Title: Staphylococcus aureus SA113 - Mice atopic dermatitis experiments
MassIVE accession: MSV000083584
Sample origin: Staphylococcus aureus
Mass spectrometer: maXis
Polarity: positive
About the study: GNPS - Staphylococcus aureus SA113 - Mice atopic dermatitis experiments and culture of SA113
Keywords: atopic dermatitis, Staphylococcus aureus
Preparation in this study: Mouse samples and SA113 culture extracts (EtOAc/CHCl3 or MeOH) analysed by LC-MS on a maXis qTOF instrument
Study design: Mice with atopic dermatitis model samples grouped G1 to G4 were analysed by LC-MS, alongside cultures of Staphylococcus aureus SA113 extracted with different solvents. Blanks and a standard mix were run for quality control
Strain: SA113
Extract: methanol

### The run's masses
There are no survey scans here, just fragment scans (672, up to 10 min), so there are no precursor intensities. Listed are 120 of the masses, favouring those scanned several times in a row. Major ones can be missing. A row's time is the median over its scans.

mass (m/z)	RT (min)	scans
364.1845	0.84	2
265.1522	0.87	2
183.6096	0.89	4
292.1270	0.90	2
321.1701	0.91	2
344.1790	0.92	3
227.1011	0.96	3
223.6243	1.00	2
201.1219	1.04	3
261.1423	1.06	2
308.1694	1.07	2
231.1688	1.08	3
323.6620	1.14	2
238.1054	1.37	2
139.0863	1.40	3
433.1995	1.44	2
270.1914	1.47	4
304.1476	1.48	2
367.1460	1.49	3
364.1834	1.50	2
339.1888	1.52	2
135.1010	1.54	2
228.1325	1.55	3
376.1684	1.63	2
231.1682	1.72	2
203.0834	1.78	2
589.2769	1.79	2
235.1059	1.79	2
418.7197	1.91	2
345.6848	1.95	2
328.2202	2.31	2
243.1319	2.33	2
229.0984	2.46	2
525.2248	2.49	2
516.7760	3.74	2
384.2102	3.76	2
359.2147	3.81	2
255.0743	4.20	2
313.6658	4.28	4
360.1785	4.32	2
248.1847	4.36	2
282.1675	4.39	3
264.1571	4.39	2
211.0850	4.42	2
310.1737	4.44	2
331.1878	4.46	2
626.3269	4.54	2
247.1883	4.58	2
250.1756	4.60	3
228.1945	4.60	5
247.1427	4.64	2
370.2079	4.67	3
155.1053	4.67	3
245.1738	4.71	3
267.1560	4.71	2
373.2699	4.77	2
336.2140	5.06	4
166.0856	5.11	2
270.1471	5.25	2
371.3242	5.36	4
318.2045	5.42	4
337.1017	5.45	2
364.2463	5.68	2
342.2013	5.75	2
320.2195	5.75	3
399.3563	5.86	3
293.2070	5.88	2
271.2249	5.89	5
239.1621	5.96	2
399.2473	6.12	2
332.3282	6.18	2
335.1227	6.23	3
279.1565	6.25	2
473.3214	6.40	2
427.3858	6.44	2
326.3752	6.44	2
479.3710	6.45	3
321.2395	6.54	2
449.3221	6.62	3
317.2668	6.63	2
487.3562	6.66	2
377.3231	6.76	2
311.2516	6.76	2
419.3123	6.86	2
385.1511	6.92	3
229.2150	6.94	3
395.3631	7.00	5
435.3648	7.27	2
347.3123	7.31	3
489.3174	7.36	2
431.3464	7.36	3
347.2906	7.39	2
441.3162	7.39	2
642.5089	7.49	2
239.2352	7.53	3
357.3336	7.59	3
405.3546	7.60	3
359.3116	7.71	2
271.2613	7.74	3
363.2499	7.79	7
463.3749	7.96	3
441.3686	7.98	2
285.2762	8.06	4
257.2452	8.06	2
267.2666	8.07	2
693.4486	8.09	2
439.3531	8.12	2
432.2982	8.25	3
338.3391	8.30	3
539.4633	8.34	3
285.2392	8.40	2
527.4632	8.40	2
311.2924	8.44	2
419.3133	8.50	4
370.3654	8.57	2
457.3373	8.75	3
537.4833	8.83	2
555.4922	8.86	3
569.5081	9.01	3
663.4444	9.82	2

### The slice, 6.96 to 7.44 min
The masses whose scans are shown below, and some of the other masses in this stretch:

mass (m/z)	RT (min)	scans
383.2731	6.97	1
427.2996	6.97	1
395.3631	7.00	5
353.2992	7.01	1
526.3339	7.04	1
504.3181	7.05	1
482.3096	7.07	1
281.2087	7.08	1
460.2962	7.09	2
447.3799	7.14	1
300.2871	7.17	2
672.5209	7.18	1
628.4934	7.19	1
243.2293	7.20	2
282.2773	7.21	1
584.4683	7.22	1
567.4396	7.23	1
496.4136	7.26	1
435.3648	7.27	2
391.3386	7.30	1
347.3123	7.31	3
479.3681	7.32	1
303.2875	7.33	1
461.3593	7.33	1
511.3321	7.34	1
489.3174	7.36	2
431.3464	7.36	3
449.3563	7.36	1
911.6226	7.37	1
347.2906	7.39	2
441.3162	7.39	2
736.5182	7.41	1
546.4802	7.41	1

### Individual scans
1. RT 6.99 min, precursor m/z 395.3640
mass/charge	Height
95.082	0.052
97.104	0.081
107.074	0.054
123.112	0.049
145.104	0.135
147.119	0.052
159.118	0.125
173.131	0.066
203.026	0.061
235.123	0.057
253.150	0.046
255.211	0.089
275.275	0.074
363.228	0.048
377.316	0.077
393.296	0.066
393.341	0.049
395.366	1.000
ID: Tentative composition C29H47+. This spectrum alone may not be enough to confirm it.

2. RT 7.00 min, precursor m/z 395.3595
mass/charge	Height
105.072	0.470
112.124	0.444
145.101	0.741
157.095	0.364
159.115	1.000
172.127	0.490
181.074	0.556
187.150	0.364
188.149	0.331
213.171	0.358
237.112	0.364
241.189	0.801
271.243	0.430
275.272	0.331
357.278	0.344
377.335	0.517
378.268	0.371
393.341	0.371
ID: Candidate ion formulas, none certain: C24H47N2O2+ 0.20. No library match.

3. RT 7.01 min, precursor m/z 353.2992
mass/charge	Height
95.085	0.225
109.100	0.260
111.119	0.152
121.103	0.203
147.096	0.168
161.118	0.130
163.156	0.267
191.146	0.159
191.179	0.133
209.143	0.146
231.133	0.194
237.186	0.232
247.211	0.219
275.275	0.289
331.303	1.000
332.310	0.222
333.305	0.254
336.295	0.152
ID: Small ions: 163.156 C6H19N4O+, 121.103 C9H13+, 111.119 C8H15+. No confident formula. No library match.

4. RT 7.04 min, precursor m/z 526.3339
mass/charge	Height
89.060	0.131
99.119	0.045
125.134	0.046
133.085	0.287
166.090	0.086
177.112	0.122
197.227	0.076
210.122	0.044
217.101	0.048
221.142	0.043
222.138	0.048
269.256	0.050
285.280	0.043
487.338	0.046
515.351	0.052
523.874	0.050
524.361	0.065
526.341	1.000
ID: Small ions: 125.134 C9H17+, 89.060 C4H9O2+. Possible markers: 89.060 (polyethylene glycol unit). No confident formula. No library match.

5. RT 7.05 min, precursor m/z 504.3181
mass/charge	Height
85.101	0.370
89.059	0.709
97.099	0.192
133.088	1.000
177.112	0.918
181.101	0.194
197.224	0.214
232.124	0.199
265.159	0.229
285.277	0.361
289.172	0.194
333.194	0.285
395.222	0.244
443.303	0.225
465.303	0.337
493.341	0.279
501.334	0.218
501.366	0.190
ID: Small ions: 89.059 C4H9O2+, 85.101 C6H13+. Possible markers: 89.059 (polyethylene glycol unit). No confident formula. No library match.

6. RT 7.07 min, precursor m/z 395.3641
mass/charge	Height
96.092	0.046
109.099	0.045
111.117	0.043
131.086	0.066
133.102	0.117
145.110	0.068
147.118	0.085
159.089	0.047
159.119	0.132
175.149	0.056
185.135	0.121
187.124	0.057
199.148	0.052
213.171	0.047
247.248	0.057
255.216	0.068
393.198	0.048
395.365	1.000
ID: Small ions: 147.118 C11H15+, 133.102 C10H13+, 111.117 C8H15+. No confident formula. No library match.

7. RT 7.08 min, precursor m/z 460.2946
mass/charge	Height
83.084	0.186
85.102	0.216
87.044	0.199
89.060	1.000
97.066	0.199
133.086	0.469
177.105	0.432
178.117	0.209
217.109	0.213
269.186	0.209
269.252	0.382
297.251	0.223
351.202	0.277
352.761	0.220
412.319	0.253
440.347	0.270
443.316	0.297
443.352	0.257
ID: Small ions: 89.060 C4H9O2+, 87.044 C4H7O2+, 85.102 C6H13+. Possible markers: 89.060 (polyethylene glycol unit). No confident formula. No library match.

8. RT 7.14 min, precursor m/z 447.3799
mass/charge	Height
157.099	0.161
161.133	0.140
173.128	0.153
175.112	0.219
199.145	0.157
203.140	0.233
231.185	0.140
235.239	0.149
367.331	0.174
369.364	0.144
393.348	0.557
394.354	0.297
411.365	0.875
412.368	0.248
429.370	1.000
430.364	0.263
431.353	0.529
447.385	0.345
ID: Tentative composition C29H51O3+.

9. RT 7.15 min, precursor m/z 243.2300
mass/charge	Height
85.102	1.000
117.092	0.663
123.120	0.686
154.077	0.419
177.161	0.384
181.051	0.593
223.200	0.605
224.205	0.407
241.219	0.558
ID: Tentative composition C15H31O2+.

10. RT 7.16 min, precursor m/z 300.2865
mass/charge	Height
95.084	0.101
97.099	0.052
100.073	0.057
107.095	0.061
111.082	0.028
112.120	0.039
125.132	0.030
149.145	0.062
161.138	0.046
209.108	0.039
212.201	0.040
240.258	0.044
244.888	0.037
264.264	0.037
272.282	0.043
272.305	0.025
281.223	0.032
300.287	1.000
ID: Tentative composition C18H38NO2+.

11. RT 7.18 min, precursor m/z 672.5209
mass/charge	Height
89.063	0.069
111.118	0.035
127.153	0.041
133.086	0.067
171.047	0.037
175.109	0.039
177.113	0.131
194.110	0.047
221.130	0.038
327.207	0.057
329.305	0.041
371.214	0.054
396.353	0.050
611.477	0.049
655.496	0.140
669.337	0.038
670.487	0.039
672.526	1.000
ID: Tentative composition C34H74NO11+.

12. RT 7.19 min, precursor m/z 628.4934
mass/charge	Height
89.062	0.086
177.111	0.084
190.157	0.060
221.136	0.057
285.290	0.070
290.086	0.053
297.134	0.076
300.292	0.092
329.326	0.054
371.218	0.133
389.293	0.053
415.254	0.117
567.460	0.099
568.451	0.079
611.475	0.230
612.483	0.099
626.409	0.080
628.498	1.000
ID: Tentative composition C32H70NO10+. This spectrum alone may not be enough to confirm it.

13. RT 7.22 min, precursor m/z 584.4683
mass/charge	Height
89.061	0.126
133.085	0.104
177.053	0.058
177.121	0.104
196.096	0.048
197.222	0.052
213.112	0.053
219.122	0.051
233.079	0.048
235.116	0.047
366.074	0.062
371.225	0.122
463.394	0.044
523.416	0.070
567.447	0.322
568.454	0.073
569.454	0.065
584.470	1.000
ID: Tentative composition C30H66NO9+. This spectrum alone may not be enough to confirm it. Confidence 0.60.
Ranked candidates for C30H62O9 [M+NH4]+:
- CCCCCCCCCCCCCCOCCOCCOCCOCCOCCOCCOCCOCCO: 0.23
- other: 0.77
Peak formulas, by exact mass:
- 584.470 C30H66NO9+ precursor
- 567.447 C30H63O9+ loss of NH3
- 523.416 C28H59O8+ loss of C2H7NO
- 371.225 C16H35O9+
- 235.116 C10H19O6+
- 219.122 C10H19O5+
- 213.112 C11H17O4+
- 196.096 C10H14NO3+
- 177.053 C10H9O3+
- 133.085 C6H13O3+
- 89.061 C4H9O2+

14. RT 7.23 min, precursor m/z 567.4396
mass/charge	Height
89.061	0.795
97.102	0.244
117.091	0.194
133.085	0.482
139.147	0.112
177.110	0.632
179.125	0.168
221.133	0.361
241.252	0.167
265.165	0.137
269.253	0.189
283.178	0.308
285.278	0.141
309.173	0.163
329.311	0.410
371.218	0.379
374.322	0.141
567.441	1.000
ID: Small ions: 139.147 C10H19+, 97.102 C7H13+, 89.061 C4H9O2+. Possible markers: 89.061 (polyethylene glycol unit). No confident formula. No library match.

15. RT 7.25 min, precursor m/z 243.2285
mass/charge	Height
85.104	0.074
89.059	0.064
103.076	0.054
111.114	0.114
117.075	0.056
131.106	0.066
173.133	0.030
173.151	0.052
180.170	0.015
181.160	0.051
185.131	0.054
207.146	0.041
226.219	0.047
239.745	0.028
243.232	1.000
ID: Tentative composition C15H31O2+. A better scan would help confirm this.

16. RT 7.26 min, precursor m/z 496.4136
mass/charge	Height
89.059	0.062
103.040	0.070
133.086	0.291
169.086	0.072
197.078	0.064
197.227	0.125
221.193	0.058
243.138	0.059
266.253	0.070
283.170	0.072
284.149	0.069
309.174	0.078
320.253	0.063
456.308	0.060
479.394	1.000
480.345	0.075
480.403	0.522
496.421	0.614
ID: Tentative composition C26H58NO7+. This spectrum alone may not be enough to confirm it. Confidence 0.61.
Ranked candidates for C26H54O7 [M+NH4]+:
- 3,6,9,12,15,18-Hexaoxadotriacontan-1-ol, CCCCCCCCCCCCCCOCCOCCOCCOCCOCCOCCO: 0.20
- other: 0.80
Peak formulas, by exact mass:
- 496.421 C26H58NO7+ precursor
- 479.394 C26H55O7+ loss of NH3
- 197.227 C14H29+
- 169.086 C9H13O3+
- 103.040 C4H7O3+

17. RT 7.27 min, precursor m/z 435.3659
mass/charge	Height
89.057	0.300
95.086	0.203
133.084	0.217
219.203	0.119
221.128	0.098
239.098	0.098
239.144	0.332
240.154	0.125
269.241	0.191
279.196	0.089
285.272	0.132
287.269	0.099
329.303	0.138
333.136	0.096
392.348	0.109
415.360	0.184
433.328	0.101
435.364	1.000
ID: Small ions: 95.086 C7H11+. No confident formula. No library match.

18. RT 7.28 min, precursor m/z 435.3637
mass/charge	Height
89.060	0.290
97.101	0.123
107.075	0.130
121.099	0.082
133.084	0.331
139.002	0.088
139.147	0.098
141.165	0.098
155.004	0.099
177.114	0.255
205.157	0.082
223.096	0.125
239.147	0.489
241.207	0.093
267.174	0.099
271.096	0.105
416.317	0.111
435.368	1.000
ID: C24H51O6+; most likely C24H50O6 as [M+H]+. No structure assigned.

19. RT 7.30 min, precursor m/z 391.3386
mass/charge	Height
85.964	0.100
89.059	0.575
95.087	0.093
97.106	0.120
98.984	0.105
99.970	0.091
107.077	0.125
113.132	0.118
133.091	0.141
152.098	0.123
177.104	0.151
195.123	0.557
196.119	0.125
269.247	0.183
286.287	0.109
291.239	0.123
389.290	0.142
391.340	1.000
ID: Small ions: 113.132 C8H17+, 95.087 C7H11+, 89.059 C4H9O2+. Possible markers: 89.059 (polyethylene glycol unit). Candidate ion formulas, none certain: C22H47O5+ 0.11. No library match.

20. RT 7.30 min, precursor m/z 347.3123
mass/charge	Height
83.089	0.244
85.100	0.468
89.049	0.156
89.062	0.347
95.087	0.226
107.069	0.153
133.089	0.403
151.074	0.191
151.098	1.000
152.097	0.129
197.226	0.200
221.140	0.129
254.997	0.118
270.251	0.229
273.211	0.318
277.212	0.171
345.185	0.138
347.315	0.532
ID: C20H43O4+; most likely C20H42O4 as [M+H]+. No structure assigned.

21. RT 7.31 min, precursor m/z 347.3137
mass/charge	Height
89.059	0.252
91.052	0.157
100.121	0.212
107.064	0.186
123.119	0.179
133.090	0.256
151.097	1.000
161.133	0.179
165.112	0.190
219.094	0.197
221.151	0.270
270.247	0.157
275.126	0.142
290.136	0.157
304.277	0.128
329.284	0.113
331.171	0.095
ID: Small ions: 123.119 C9H15+, 89.059 C4H9O2+. Possible markers: 89.059 (polyethylene glycol unit). Candidate ion formulas, none certain: C20H43O4+ 0.21. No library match.

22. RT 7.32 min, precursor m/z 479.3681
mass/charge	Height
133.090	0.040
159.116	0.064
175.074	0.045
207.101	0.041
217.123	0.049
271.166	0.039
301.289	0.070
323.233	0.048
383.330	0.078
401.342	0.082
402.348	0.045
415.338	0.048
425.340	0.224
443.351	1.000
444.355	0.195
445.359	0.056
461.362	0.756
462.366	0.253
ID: C29H51O5+; most likely C29H50O5 as [M+H]+. No structure assigned. Confidence 0.89. Likely class: Steroids and steroid derivatives.
Peak formulas, by exact mass:
- 461.362 C29H49O4+ loss of H2O
- 443.351 C29H47O3+ loss of 2 H2O
- 425.340 C29H45O2+ loss of 3 H2O
- 401.342 C27H45O2+ loss of C2H6O3
- 383.330 C27H43O+
- 301.289 C22H37+ loss of C7H14O5
- 217.123 C14H17O2+
- 207.101 C12H15O3+
- 175.074 C11H11O2+
- 159.116 C12H15+

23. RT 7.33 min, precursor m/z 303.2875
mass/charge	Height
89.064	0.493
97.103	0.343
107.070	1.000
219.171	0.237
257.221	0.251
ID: Tentative composition C18H39O3+. Confidence 0.62.
Ranked candidates for C18H38O3 [M+H]+:
- 2-(2-tetradecoxyethoxy)ethanol, CCCCCCCCCCCCCCOCCOCCO: 0.28
- 2-(2-tetradecan-7-yloxyethoxy)ethanol, CCCCCCCC(CCCCCC)OCCOCCO: 0.04
- 2-(2-tetradecan-4-yloxyethoxy)ethanol, CCCCCCCCCCC(CCC)OCCOCCO: 0.04
- other: 0.64
Peak formulas, by exact mass:
- 107.070 C4H11O3+ loss of C14H28
- 97.103 C7H13+

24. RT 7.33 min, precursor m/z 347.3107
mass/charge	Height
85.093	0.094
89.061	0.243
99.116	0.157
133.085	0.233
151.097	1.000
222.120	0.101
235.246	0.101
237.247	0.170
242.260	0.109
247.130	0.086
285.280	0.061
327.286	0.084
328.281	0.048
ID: Tentatively 2-[2-(2-tetradecoxyethoxy)ethoxy]ethanol, CCCCCCCCCCCCCCOCCOCCOCCO or a related isomer (C20H42O4, [M+H]+). Confidence 0.59. Likely class: Organooxygen compounds.
Peak formulas, by exact mass:
- 285.280 C18H37O2+ loss of C2H6O2
- 151.097 C6H15O4+ loss of C14H28
- 99.116 C7H15+

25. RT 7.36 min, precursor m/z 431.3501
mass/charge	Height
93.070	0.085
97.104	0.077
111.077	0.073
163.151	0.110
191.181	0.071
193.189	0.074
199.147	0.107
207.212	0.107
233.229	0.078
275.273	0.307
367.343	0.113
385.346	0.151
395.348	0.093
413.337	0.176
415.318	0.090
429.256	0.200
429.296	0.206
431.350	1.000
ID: Tentative composition C28H47O3+.

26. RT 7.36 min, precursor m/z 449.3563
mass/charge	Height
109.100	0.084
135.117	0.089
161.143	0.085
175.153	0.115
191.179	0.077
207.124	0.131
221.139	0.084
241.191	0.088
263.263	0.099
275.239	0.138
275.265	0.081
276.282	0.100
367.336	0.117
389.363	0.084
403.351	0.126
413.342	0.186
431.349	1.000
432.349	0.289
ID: Tentative composition C28H49O4+. A better scan would help confirm this. Confidence 0.78.
Ranked candidates for C28H48O4 [M+H]+:
- Typhasterol, CC(C)C(C)C(O)C(O)C(C)C1CCC2C3CC(=O)C4CC(O)CCC4(C)C3CCC12C: 0.18
- CC(C)CCCC(C)C1CCC2C(CC(=O)O)C(C3(C)CCC(O)CC3=O)CCC2(C)C1: 0.08
- other: 0.74
Peak formulas, by exact mass:
- 431.349 C28H47O3+ loss of H2O
- 413.342 C28H45O2+ loss of 2 H2O
- 367.336 C27H43+
- 275.239 C19H31O+ loss of C9H18O3
- 191.179 C14H23+
- 135.117 C10H15+
- 109.100 C8H13+

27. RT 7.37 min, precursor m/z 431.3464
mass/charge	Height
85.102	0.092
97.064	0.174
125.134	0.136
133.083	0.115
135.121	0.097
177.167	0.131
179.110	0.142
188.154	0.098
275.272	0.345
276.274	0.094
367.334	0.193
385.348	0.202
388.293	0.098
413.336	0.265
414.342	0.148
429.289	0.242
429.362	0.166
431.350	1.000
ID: Tentative composition C28H47O3+. A better scan would help confirm this.

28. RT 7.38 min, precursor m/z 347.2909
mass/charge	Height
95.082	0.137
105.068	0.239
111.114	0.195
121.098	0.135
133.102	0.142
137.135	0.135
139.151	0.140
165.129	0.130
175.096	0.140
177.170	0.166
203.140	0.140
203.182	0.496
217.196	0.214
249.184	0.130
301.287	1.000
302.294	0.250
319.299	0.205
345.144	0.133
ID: Tentative composition C23H39O2+. Confidence 0.59.
Peak formulas, by exact mass:
- 319.299 C22H39O+ loss of CO
- 301.287 C22H37+ loss of CH2O2
- 249.184 C16H25O2+ loss of C7H14
- 217.196 C16H25+ loss of C7H14O2
- 203.182 C15H23+ loss of C8H16O2
- 165.129 C11H17O+ loss of C12H22O
- 133.102 C10H13+

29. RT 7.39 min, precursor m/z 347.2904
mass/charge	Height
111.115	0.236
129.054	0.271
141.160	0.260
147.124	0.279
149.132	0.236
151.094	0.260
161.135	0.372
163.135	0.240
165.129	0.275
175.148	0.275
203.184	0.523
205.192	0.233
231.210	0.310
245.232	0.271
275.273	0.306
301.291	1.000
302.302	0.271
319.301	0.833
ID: Precursor loses CO to 319.301, CH2O2 to 301.291. Small ions: 147.124 C5H15N4O+. No confident formula. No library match.

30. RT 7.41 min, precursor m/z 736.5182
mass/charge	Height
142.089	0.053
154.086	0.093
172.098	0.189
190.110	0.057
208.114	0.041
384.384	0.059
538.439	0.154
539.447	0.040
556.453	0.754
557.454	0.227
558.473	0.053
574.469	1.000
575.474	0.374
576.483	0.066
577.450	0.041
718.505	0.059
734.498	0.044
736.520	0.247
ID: Precursor loses C6H10O5 to 574.469. Candidate ion formulas, none certain: C44H70N3O6+ 0.29. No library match.

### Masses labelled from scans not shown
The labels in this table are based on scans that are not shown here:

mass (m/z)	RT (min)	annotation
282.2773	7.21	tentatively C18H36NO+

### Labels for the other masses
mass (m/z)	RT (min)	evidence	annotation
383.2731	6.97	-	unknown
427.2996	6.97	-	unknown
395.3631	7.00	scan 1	tentatively C29H47+
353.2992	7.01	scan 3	unknown
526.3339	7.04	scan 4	unknown
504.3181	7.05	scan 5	unknown
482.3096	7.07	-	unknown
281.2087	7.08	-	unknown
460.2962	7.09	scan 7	unknown
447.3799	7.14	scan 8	tentatively C29H51O3+
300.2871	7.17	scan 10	tentatively C18H38NO2+
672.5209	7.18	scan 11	tentatively C34H74NO11+
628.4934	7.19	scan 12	tentatively C32H70NO10+
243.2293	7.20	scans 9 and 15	tentatively C15H31O2+
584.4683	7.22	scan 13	tentatively C30H66NO9+
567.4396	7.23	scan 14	unknown
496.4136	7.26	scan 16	tentatively C26H58NO7+
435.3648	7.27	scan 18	probably C24H50O6 [M+H]+
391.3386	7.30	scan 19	unknown
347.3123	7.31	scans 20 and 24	tentatively 2-[2-(2-tetradecoxyethoxy)ethoxy]ethanol or an isomer, C20H42O4 [M+H]+, usually a lab contaminant
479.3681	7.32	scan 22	probably C29H50O5 [M+H]+
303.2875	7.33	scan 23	tentatively C18H39O3+
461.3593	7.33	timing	probably [M+H-H2O]+ of the molecule that gives 479.3681 (C29H50O5)
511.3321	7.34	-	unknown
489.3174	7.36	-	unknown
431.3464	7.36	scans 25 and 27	tentatively C28H47O3+
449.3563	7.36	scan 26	tentatively C28H49O4+
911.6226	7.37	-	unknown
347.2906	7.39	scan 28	tentatively C23H39O2+
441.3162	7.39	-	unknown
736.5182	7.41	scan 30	unknown
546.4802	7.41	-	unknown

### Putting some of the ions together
- At 7.32 min, 2 masses probably come from one molecule, C29H50O5: 479.3681 [M+H]+ and 461.3593 [M+H-H2O]+.